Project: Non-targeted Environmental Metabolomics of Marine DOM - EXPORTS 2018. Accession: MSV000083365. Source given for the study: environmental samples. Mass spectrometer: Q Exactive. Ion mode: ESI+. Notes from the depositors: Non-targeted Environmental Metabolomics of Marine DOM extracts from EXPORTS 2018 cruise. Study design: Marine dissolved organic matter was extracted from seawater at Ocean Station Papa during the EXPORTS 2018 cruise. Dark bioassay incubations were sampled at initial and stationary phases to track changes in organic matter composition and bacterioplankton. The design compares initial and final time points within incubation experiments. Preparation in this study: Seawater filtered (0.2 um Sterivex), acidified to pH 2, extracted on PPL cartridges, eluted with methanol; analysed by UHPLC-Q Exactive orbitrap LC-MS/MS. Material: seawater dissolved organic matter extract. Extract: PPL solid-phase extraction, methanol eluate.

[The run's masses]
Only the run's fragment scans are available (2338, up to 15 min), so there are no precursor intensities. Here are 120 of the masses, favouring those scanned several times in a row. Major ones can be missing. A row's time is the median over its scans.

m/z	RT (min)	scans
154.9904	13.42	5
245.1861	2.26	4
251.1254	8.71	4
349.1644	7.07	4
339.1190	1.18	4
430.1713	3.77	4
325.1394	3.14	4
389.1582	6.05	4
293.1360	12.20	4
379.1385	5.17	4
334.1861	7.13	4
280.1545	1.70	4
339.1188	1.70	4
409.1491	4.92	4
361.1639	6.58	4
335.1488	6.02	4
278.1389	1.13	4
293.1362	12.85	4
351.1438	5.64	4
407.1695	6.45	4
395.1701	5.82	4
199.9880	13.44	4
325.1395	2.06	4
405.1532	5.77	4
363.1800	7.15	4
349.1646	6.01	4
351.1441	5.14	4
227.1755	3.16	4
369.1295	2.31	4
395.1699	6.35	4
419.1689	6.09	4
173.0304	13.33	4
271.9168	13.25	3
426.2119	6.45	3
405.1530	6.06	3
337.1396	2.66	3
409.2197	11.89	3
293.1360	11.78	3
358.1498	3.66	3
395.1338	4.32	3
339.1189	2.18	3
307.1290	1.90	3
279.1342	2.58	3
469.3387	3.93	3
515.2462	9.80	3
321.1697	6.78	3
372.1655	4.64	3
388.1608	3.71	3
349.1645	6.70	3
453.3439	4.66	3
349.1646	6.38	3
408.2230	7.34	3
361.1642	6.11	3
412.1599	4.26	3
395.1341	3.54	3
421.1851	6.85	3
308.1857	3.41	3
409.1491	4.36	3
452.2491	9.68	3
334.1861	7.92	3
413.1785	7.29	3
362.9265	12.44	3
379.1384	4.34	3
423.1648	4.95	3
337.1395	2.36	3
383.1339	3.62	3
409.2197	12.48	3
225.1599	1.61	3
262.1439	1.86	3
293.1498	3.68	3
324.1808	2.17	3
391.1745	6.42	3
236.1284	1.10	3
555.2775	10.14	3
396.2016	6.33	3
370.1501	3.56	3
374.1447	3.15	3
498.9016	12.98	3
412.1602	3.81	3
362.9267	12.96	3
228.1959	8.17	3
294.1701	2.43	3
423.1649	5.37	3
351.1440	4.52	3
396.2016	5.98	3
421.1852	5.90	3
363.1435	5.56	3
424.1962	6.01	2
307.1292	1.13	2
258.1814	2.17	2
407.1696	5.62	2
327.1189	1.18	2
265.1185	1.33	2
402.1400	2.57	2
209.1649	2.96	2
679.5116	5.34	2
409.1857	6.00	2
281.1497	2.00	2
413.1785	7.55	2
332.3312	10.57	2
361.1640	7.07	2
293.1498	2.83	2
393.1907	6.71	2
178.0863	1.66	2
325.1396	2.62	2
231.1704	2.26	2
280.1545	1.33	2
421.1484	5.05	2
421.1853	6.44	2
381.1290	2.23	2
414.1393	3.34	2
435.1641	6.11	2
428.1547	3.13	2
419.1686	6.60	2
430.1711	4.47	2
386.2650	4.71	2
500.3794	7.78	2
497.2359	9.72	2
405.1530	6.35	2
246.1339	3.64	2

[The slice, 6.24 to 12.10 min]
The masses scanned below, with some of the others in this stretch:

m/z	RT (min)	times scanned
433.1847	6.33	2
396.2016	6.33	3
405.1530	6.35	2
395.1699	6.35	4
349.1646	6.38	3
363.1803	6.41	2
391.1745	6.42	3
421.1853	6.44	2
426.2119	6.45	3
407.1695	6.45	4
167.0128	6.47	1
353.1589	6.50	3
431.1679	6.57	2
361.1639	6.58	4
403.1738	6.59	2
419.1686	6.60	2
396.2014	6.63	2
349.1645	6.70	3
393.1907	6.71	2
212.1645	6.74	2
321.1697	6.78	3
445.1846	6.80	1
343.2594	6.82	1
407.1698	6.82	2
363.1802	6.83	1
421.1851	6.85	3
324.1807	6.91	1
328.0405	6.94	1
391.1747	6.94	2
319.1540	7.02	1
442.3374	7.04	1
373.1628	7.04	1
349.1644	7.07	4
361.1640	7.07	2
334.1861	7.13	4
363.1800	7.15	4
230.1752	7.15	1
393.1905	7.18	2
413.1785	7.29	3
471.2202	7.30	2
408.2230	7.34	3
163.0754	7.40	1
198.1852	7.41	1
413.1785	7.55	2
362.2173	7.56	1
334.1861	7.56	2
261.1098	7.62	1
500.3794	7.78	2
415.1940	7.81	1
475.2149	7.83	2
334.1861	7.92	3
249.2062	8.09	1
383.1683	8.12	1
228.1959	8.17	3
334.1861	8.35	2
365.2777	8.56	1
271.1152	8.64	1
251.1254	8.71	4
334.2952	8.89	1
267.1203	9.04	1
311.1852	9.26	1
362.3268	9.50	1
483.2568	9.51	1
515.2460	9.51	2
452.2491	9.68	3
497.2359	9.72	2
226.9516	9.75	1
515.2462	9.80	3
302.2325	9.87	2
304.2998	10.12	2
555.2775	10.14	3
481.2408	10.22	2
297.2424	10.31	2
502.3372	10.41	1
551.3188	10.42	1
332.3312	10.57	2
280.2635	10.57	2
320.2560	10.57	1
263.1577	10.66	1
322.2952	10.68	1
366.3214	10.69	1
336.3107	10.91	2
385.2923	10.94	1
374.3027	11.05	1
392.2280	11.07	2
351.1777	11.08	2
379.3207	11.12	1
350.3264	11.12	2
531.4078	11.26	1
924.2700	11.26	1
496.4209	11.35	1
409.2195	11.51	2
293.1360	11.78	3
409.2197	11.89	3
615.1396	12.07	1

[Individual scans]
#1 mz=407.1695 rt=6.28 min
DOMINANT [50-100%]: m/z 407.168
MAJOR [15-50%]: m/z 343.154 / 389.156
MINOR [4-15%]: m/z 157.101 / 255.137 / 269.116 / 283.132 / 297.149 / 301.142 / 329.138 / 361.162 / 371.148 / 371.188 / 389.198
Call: Likely formula C21H26O8 ([M+H]+, ion C21H27O8+).
Peak formulas, by exact mass:
  157.101 = C12H13+
  255.137 = C17H19O2+
  269.116 = C17H17O3+
  283.132 = C18H19O3+
  297.149 = C19H21O3+
  329.138 = C19H21O5+
  343.154 = C20H23O5+
  371.148 = C21H23O6+
  407.168 = C21H27O8+ (precursor)

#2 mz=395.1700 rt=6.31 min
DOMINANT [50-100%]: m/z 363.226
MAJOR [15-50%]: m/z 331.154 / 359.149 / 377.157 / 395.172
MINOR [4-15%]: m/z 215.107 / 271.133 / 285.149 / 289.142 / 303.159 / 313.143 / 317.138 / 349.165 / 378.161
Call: Likely formula C20H26O8 ([M+H]+, ion C20H27O8+).

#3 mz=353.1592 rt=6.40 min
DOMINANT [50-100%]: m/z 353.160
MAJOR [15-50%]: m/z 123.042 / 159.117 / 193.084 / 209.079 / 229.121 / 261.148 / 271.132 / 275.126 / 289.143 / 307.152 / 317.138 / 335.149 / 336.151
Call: Likely formula C18H24O7 ([M+H]+, ion C18H25O7+).
Peak formulas, by exact mass:
  159.117 = C12H15+
  229.121 = C15H17O2+
  261.148 = C16H21O3+
  271.132 = C17H19O3+
  289.143 = C17H21O4+
  317.138 = C18H21O5+
  335.149 = C18H23O6+
  353.160 = C18H25O7+ (precursor)

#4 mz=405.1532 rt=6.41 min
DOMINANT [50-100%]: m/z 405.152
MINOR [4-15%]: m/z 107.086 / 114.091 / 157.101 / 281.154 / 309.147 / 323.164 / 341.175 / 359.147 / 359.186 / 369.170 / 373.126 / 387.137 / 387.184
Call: Reads as metal adduct ion.

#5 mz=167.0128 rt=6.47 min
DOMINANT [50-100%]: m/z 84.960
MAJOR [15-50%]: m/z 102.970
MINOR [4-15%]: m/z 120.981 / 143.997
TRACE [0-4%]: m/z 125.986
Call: Reads as inorganic or metal-containing ion.

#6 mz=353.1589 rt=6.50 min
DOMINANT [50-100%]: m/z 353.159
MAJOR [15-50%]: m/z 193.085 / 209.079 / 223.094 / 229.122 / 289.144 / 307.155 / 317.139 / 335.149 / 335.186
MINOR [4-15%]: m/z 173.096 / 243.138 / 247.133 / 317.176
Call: Likely formula C18H24O7 ([M+H]+, ion C18H25O7+).
Peak formulas, by exact mass:
  173.096 = C12H13O+
  229.122 = C15H17O2+
  243.138 = C16H19O2+
  247.133 = C15H19O3+
  289.144 = C17H21O4+
  307.155 = C17H23O5+
  317.139 = C18H21O5+
  335.149 = C18H23O6+
  353.159 = C18H25O7+ (precursor)

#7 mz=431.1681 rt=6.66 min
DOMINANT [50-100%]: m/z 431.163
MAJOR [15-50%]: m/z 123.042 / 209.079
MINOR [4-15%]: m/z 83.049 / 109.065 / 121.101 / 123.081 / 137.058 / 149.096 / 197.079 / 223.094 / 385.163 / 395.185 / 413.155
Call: Formula candidates: C21H28NaO8+ 0.68. If right, neutral C21H28O8, [M+Na]+. If C21H28NaO8+: fragment formulas: 385.163 C20H26NaO6+, 223.094 C10H16NaO4+, 209.079 C9H14NaO4+, 197.079 C8H14NaO4+, 149.096 C10H13O+, 137.058 C6H10NaO2+, 123.042 C5H8NaO2+, 121.101 C9H13+, 109.065 C7H9O+, 83.049 C5H7O+. Neutral losses: CH2O2 to 385.163.

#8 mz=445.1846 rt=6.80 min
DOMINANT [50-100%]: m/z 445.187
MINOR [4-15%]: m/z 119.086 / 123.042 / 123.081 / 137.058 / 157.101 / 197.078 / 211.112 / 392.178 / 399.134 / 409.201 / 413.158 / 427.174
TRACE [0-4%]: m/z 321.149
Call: Neutral losses: H2O to 427.174, CH4O to 413.158. Low-mass fragments fit 157.101 C12H13+, 119.086 C9H11+.

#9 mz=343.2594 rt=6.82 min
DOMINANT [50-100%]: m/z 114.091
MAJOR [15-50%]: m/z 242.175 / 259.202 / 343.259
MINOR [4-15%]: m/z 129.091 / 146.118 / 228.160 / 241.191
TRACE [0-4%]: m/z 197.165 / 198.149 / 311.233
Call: Likely formula C18H34N2O4 ([M+H]+, ion C18H35N2O4+).
Peak formulas, by exact mass:
  114.091 = C6H12NO+
  129.091 = C7H13O2+
  146.118 = C7H16NO2+
  228.160 = C12H22NO3+
  241.191 = C13H25N2O2+
  242.175 = C13H24NO3+
  259.202 = C13H27N2O3+
  343.259 = C18H35N2O4+ (precursor)

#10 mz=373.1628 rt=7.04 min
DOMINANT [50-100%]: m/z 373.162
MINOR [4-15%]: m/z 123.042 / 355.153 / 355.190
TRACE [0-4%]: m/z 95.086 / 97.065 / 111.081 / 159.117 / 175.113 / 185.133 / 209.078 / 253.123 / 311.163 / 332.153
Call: Likely formula C19H26O6 ([M+Na]+, ion C19H26NaO6+).
Structure candidates for C19H26O6 [M+Na]+, most likely first:
  gibberellin A2, CC1(O)CC23CC1CCC2C12CCC(O)C(C)(C(=O)O1)C2C3C(=O)O (42%)
  CC1=C2C(O)C3(C)C(C)CCC(O)C34CC23OC1CC3(CO)C(=O)O4 (5%)
  Eurycolactone E, CC1=CC(O)C(O)C2(C)C1CC(=O)C1(C)C3C(=O)OC(C3C)C(O)C12 (4%)
  other (49%)
Peak formulas, by exact mass:
  95.086 = C7H11+
  97.065 = C6H9O+
  111.081 = C7H11O+
  123.042 = C5H8NaO2+
  159.117 = C12H15+
  175.113 = C12H15O+
  185.133 = C14H17+
  209.078 = C9H14NaO4+
  253.123 = C17H17O2+
  355.153 = C19H24NaO5+
  373.162 = C19H26NaO6+ (precursor)

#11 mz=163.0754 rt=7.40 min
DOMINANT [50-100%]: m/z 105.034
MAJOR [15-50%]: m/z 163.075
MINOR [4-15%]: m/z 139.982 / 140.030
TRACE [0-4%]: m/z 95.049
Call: Ion formula C10H11O2+; adduct and structure open.
Peak formulas, by exact mass:
  105.034 = C7H5O+
  163.075 = C10H11O2+ (precursor)

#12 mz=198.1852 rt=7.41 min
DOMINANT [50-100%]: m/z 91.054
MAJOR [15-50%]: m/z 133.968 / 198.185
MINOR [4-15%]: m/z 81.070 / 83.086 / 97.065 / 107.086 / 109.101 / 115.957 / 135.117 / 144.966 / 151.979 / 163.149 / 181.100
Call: Ion formula C12H24NO+; adduct and structure open.
Peak formulas, by exact mass:
  81.070 = C6H9+
  83.086 = C6H11+
  91.054 = C7H7+
  97.065 = C6H9O+
  107.086 = C8H11+
  109.101 = C8H13+
  135.117 = C10H15+
  163.149 = C12H19+
  198.185 = C12H24NO+ (precursor)

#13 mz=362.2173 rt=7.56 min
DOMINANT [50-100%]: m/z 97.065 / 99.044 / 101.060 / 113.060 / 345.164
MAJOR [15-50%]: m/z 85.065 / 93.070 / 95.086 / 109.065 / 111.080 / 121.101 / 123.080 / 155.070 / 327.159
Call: Likely formula C17H28O7 ([M+NH4]+, ion C17H32NO7+).
Peak formulas, by exact mass:
  85.065 = C5H9O+
  93.070 = C7H9+
  95.086 = C7H11+
  97.065 = C6H9O+
  99.044 = C5H7O2+
  101.060 = C5H9O2+
  109.065 = C7H9O+
  111.080 = C7H11O+
  113.060 = C6H9O2+
  121.101 = C9H13+
  155.070 = C8H11O3+

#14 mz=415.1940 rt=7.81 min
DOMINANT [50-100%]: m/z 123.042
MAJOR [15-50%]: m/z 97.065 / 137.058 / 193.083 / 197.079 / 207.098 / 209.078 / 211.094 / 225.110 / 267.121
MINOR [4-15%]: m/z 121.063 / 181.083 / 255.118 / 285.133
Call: Best ion formula, uncertain: C18H32NaO9+. Another ion of the same compound would help confirm this.
Peak formulas, by exact mass:
  97.065 = C6H9O+
  121.063 = C6H10NaO+
  123.042 = C5H8NaO2+
  137.058 = C6H10NaO2+
  181.083 = C8H14NaO3+
  193.083 = C9H14NaO3+
  197.079 = C8H14NaO4+
  207.098 = C10H16NaO3+
  209.078 = C9H14NaO4+
  211.094 = C9H16NaO4+
  225.110 = C10H18NaO4+
  267.121 = C12H20NaO5+
  285.133 = C14H21O6+

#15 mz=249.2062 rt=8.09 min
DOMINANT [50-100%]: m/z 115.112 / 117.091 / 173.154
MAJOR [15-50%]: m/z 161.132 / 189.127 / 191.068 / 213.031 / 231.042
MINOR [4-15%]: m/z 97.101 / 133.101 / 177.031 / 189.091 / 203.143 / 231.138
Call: Likely formula C13H28O4 ([M+H]+, ion C13H29O4+). Class: Organooxygen compounds.
Peak formulas, by exact mass:
  97.101 = C7H13+
  115.112 = C7H15O+
  117.091 = C6H13O2+
  133.101 = C10H13+
  161.132 = C12H17+
  173.154 = C10H21O2+

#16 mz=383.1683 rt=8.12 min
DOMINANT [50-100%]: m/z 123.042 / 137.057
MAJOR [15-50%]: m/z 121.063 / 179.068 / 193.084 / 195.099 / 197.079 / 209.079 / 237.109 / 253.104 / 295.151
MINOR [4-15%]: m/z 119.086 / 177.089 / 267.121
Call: Likely formula C17H28O8 ([M+Na]+, ion C17H28NaO8+).
Peak formulas, by exact mass:
  119.086 = C9H11+
  121.063 = C6H10NaO+
  123.042 = C5H8NaO2+
  137.057 = C6H10NaO2+
  177.089 = C9H14NaO2+
  179.068 = C8H12NaO3+
  193.084 = C9H14NaO3+
  195.099 = C9H16NaO3+
  197.079 = C8H14NaO4+
  209.079 = C9H14NaO4+
  237.109 = C11H18NaO4+
  253.104 = C11H18NaO5+
  267.121 = C12H20NaO5+
  295.151 = C14H24NaO5+

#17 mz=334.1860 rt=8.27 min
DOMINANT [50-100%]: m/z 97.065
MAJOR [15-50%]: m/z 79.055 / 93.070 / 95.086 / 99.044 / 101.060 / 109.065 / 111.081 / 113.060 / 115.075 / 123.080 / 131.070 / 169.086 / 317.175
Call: Likely formula C15H24O7 ([M+NH4]+, ion C15H28NO7+).
Peak formulas, by exact mass:
  79.055 = C6H7+
  93.070 = C7H9+
  95.086 = C7H11+
  97.065 = C6H9O+
  99.044 = C5H7O2+
  101.060 = C5H9O2+
  109.065 = C7H9O+
  111.081 = C7H11O+
  113.060 = C6H9O2+
  115.075 = C6H11O2+
  131.070 = C6H11O3+
  169.086 = C9H13O3+

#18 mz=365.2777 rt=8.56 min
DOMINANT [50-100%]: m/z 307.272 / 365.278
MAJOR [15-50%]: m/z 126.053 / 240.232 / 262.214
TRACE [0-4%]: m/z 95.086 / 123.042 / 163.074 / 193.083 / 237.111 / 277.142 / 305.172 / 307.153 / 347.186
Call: [M+Na]+ of C19H38N2O3: Lauramidopropyl betaine, CCCCCCCCCCCC(=O)NCCC[N+](C)(C)CC(=O)[O-], or an isomer much like it.
Peak formulas, by exact mass:
  95.086 = C7H11+
  123.042 = C5H8NaO2+
  126.053 = C4H9NNaO2+
  193.083 = C9H14NaO3+
  240.232 = C15H30NO+
  262.214 = C15H29NNaO+
  307.272 = C17H36N2NaO+
  365.278 = C19H38N2NaO3+ (precursor)

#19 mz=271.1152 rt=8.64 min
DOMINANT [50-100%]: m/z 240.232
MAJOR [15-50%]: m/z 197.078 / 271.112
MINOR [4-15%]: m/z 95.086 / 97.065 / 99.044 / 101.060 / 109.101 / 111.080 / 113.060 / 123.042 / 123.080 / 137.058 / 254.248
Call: Best ion formula, uncertain: C11H20NaO6+. Another ion of the same compound would help confirm this.

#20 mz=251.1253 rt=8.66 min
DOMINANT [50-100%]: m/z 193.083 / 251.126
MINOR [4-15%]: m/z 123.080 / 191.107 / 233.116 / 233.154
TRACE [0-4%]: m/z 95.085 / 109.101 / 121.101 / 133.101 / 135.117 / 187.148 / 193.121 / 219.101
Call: Best ion formula, uncertain: C12H20NaO4+.
Peak formulas, by exact mass:
  95.085 = C7H11+
  109.101 = C8H13+
  121.101 = C9H13+
  133.101 = C10H13+
  191.107 = C12H15O2+
  193.083 = C9H14NaO3+
  251.126 = C12H20NaO4+ (precursor)

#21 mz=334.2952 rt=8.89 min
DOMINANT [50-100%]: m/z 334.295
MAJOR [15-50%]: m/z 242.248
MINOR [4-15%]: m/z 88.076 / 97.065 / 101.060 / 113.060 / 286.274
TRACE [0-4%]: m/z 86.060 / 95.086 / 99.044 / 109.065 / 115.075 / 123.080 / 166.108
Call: Ion formula C18H40NO4+; adduct and structure open.
Peak formulas, by exact mass:
  86.060 = C4H8NO+
  88.076 = C4H10NO+
  95.086 = C7H11+
  97.065 = C6H9O+
  99.044 = C5H7O2+
  101.060 = C5H9O2+
  109.065 = C7H9O+
  113.060 = C6H9O2+
  115.075 = C6H11O2+
  166.108 = C6H16NO4+
  242.248 = C15H32NO+
  286.274 = C17H36NO2+
  334.295 = C18H40NO4+ (precursor)

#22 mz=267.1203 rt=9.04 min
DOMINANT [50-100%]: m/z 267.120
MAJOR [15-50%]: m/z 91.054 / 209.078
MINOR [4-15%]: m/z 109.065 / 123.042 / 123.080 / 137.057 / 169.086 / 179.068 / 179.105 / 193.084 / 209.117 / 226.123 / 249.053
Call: Likely formula C12H20O5 ([M+Na]+, ion C12H20NaO5+).
Peak formulas, by exact mass:
  91.054 = C7H7+
  109.065 = C7H9O+
  123.042 = C5H8NaO2+
  137.057 = C6H10NaO2+
  169.086 = C9H13O3+
  179.068 = C8H12NaO3+
  179.105 = C9H16NaO2+
  193.084 = C9H14NaO3+
  209.078 = C9H14NaO4+
  209.117 = C12H17O3+
  267.120 = C12H20NaO5+ (precursor)

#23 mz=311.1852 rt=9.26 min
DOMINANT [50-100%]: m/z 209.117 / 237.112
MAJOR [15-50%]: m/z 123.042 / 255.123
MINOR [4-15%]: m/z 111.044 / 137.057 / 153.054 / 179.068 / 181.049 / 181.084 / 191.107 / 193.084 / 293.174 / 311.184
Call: Best ion formula, uncertain: C17H27O5+.
Peak formulas, by exact mass:
  111.044 = C6H7O2+
  153.054 = C8H9O3+
  181.049 = C9H9O4+
  191.107 = C12H15O2+
  209.117 = C12H17O3+
  237.112 = C13H17O4+
  255.123 = C13H19O5+
  293.174 = C17H25O4+
  311.184 = C17H27O5+ (precursor)

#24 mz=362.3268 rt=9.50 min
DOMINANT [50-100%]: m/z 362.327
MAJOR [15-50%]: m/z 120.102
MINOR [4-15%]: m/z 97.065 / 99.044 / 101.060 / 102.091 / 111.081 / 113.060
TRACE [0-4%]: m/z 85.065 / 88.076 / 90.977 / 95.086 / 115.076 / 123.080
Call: Likely formula C20H44NO4 ([M]+, ion C20H44NO4+).
Peak formulas, by exact mass:
  85.065 = C5H9O+
  88.076 = C4H10NO+
  95.086 = C7H11+
  97.065 = C6H9O+
  99.044 = C5H7O2+
  101.060 = C5H9O2+
  102.091 = C5H12NO+
  111.081 = C7H11O+
  113.060 = C6H9O2+
  115.076 = C6H11O2+
  120.102 = C5H14NO2+
  362.327 = C20H44NO4+ (precursor)

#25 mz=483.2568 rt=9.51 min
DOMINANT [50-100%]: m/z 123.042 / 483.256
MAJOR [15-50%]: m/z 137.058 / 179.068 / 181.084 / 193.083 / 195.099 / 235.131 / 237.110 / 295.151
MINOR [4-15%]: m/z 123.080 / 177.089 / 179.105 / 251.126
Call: Formula candidates: C23H40NaO9+ 0.30.

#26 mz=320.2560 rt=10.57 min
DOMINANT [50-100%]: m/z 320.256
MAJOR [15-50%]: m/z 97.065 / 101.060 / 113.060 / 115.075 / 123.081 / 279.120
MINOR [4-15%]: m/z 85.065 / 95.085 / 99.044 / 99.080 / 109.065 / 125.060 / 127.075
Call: Ion formula C18H35NNaO2+; adduct and structure open. Another ion of the same compound would help confirm this.
Peak formulas, by exact mass:
  85.065 = C5H9O+
  95.085 = C7H11+
  97.065 = C6H9O+
  99.044 = C5H7O2+
  99.080 = C6H11O+
  101.060 = C5H9O2+
  109.065 = C7H9O+
  113.060 = C6H9O2+
  115.075 = C6H11O2+
  125.060 = C7H9O2+
  127.075 = C7H11O2+
  320.256 = C18H35NNaO2+ (precursor)

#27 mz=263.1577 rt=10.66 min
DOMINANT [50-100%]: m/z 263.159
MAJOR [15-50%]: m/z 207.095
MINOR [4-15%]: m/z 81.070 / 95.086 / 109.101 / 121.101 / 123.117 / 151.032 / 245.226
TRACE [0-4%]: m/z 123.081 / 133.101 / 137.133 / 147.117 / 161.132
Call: Best ion formula, uncertain: C15H23N2S+. This spectrum alone may not be enough to confirm it.
Structure candidates for C15H22N2S [M+H]+, most likely first:
  N,N-dibutyl-1,3-benzothiazol-2-amine, CCCCN(CCCC)c1nc2ccccc2s1 (32%)
  other (68%)
Peak formulas, by exact mass:
  81.070 = C6H9+
  95.086 = C7H11+
  109.101 = C8H13+
  121.101 = C9H13+
  123.117 = C9H15+
  133.101 = C10H13+
  137.133 = C10H17+
  147.117 = C11H15+
  151.032 = C7H7N2S+
  161.132 = C12H17+
  207.095 = C11H15N2S+
  263.159 = C15H23N2S+ (precursor)

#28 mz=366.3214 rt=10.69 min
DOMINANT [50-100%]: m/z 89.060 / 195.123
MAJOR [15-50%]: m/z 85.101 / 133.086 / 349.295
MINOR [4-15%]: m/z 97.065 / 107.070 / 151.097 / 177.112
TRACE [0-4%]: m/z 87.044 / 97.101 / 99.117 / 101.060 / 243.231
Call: Likely formula C19H40O5 ([M+NH4]+, ion C19H44NO5+). Class: Organooxygen compounds.
Structure candidates for C19H40O5 [M+NH4]+, most likely first:
  2-[2-[2-(2-undecoxyethoxy)ethoxy]ethoxy]ethanol, CCCCCCCCCCCOCCOCCOCCOCCO (49%)
  other (51%)
Peak formulas, by exact mass:
  85.101 = C6H13+
  97.065 = C6H9O+
  107.070 = C4H11O3+
  151.097 = C6H15O4+
  195.123 = C8H19O5+
  349.295 = C19H41O5+

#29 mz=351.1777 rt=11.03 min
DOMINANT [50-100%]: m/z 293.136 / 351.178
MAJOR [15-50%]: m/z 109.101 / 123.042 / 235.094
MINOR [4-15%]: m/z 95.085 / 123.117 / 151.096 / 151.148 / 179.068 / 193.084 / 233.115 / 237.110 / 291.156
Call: Ion formula C17H28NaO6+; adduct and structure open.
Peak formulas, by exact mass:
  95.085 = C7H11+
  109.101 = C8H13+
  123.042 = C5H8NaO2+
  123.117 = C9H15+
  151.096 = C6H15O4+
  151.148 = C11H19+
  179.068 = C8H12NaO3+
  193.084 = C9H14NaO3+
  233.115 = C12H18NaO3+
  235.094 = C11H16NaO4+
  237.110 = C11H18NaO4+
  291.156 = C15H24NaO4+
  293.136 = C14H22NaO5+
  351.178 = C17H28NaO6+ (precursor)

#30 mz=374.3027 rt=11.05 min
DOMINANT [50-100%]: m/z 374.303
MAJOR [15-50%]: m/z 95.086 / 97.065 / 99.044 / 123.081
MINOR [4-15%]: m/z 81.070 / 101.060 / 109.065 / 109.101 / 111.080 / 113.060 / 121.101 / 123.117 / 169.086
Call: Ion formula C22H41NNaO2+; adduct and structure open. Another ion of the same compound would help confirm this.
Peak formulas, by exact mass:
  81.070 = C6H9+
  95.086 = C7H11+
  97.065 = C6H9O+
  99.044 = C5H7O2+
  101.060 = C5H9O2+
  109.065 = C7H9O+
  109.101 = C8H13+
  111.080 = C7H11O+
  113.060 = C6H9O2+
  121.101 = C9H13+
  123.117 = C9H15+
  374.303 = C22H41NNaO2+ (precursor)

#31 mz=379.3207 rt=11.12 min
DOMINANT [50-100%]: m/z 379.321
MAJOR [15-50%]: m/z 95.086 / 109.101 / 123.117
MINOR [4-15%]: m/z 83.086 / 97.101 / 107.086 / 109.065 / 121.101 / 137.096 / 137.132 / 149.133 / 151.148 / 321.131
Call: Best ion formula, uncertain: C24H43O3+.
Peak formulas, by exact mass:
  83.086 = C6H11+
  95.086 = C7H11+
  97.101 = C7H13+
  107.086 = C8H11+
  109.065 = C7H9O+
  109.101 = C8H13+
  121.101 = C9H13+
  123.117 = C9H15+
  137.096 = C9H13O+
  137.132 = C10H17+
  149.133 = C11H17+
  151.148 = C11H19+
  379.321 = C24H43O3+ (precursor)

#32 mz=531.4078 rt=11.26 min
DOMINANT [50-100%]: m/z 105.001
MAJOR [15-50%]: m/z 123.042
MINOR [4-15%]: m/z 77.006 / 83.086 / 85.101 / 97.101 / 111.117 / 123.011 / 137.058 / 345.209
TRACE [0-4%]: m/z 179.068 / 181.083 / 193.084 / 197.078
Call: Likely formula C30H58O5S ([M+H]+, ion C30H59O5S+). Class: Carboxylic acids and derivatives.
Peak formulas, by exact mass:
  77.006 = C2H5OS+
  83.086 = C6H11+
  85.101 = C6H13+
  97.101 = C7H13+
  105.001 = C3H5O2S+
  111.117 = C8H15+
  123.011 = C3H7O3S+
  345.209 = C18H33O4S+

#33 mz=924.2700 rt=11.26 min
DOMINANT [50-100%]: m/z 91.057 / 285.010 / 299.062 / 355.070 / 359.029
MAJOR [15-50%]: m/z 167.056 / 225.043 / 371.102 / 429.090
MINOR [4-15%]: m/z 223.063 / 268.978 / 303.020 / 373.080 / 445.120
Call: Reads as siloxane background ion.

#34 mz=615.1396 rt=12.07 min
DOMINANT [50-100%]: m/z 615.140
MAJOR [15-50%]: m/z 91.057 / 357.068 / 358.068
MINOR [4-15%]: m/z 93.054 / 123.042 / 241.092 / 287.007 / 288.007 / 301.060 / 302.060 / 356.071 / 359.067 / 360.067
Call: Low-mass fragments fit 93.054 C3H9O3+.

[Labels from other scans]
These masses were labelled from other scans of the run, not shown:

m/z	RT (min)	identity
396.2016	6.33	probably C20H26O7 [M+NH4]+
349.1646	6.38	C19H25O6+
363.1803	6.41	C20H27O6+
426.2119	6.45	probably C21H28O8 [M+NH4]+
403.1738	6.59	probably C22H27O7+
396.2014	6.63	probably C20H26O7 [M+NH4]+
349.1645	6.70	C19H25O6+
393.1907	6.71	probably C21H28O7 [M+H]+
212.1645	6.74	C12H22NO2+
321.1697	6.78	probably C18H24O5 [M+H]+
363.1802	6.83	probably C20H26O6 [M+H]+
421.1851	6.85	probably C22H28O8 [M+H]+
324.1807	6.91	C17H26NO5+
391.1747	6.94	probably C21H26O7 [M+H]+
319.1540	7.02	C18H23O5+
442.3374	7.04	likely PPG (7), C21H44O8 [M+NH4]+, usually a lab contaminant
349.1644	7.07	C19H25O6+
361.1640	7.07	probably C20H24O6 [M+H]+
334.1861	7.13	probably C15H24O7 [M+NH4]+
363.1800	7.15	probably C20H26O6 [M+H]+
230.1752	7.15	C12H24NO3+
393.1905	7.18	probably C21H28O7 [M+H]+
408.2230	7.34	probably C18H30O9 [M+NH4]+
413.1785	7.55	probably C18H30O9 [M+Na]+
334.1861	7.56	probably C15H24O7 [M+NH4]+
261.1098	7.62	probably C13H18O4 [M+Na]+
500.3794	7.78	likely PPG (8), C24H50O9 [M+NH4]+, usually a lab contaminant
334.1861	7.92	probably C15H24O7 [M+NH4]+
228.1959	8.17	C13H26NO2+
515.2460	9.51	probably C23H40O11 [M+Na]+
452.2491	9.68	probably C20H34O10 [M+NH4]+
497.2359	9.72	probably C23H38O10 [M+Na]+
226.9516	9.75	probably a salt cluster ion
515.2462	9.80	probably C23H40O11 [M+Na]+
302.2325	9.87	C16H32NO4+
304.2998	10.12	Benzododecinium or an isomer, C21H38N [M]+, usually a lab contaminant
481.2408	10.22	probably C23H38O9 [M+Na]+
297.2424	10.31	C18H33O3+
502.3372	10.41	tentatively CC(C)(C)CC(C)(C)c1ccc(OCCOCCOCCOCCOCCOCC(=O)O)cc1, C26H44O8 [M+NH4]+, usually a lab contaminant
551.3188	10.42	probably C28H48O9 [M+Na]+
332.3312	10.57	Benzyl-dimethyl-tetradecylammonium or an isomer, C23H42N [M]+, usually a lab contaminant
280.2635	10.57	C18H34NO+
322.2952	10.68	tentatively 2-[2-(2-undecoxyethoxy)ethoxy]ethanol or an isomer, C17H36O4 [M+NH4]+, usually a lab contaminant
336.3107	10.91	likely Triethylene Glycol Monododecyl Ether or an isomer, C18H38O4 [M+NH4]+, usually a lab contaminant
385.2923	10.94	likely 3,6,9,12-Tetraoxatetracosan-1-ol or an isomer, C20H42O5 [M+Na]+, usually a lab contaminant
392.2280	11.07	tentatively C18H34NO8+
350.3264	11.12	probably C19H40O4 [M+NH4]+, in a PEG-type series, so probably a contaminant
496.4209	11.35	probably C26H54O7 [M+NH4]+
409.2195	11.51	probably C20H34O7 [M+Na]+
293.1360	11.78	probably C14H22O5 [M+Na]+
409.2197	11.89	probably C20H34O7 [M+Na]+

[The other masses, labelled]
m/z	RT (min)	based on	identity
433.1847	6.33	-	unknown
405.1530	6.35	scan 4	probably a metal adduct ion
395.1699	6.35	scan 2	probably C20H26O8 [M+H]+
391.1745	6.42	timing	probably [M+H-H2O]+ of the molecule that gives 426.2119 (C21H28O8)
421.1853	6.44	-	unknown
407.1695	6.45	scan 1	probably C21H26O8 [M+H]+
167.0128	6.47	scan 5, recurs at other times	probably an inorganic or metal-containing ion (perhaps background, or a peak's tail)
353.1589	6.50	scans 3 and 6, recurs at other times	probably C18H24O7 [M+H]+ (perhaps background, or a peak's tail)
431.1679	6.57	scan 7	unknown
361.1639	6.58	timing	probably [M+H-H2O]+ of the molecule that gives 396.2014 (C20H26O7)
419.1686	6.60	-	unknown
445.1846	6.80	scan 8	unknown
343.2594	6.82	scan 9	probably C18H34N2O4 [M+H]+
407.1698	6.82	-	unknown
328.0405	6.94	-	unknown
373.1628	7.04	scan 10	probably C19H26O6 [M+Na]+
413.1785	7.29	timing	probably [M+Na]+ of the molecule that gives 408.2230 (C18H30O9)
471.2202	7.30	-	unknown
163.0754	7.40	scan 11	C10H11O2+
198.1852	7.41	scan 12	C12H24NO+
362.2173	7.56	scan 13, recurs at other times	probably C17H28O7 [M+NH4]+ (perhaps background, or a peak's tail)
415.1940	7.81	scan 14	tentatively C18H32NaO9+
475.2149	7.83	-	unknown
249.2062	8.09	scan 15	probably C13H28O4 [M+H]+
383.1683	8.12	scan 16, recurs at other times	probably C17H28O8 [M+Na]+ (perhaps background, or a peak's tail)
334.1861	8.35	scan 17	probably C15H24O7 [M+NH4]+
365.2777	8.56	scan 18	Lauramidopropyl betaine or an isomer, C19H38N2O3 [M+Na]+, usually a lab contaminant
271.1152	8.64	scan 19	tentatively C11H20NaO6+
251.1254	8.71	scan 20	tentatively C12H20NaO4+
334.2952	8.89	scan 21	C18H40NO4+
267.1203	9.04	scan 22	probably C12H20O5 [M+Na]+
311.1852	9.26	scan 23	tentatively C17H27O5+
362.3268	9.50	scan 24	probably C20H44NO4 [M]+
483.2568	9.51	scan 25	unknown
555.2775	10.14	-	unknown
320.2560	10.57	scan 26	probably C18H35NNaO2+
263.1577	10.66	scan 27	tentatively C15H23N2S+
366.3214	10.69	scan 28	probably C19H40O5 [M+NH4]+
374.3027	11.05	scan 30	probably C22H41NNaO2+
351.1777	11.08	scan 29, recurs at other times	C17H28NaO6+ (perhaps background, or a peak's tail)
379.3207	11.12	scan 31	tentatively C24H43O3+
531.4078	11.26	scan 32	probably C30H58O5S [M+H]+
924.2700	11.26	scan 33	probably a siloxane background ion
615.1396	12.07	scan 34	unknown

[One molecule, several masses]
- At 6.45 min, 2 masses probably come from one molecule, C21H28O8: 426.2119 [M+NH4]+ and 391.1745 [M+H-H2O]+.
- At 6.63 min, 2 masses probably come from one molecule, C20H26O7: 396.2014 [M+NH4]+ and 361.1639 [M+H-H2O]+.
- At 7.34 min, 2 masses probably come from one molecule, C18H30O9: 408.2230 [M+NH4]+ and 413.1785 [M+Na]+.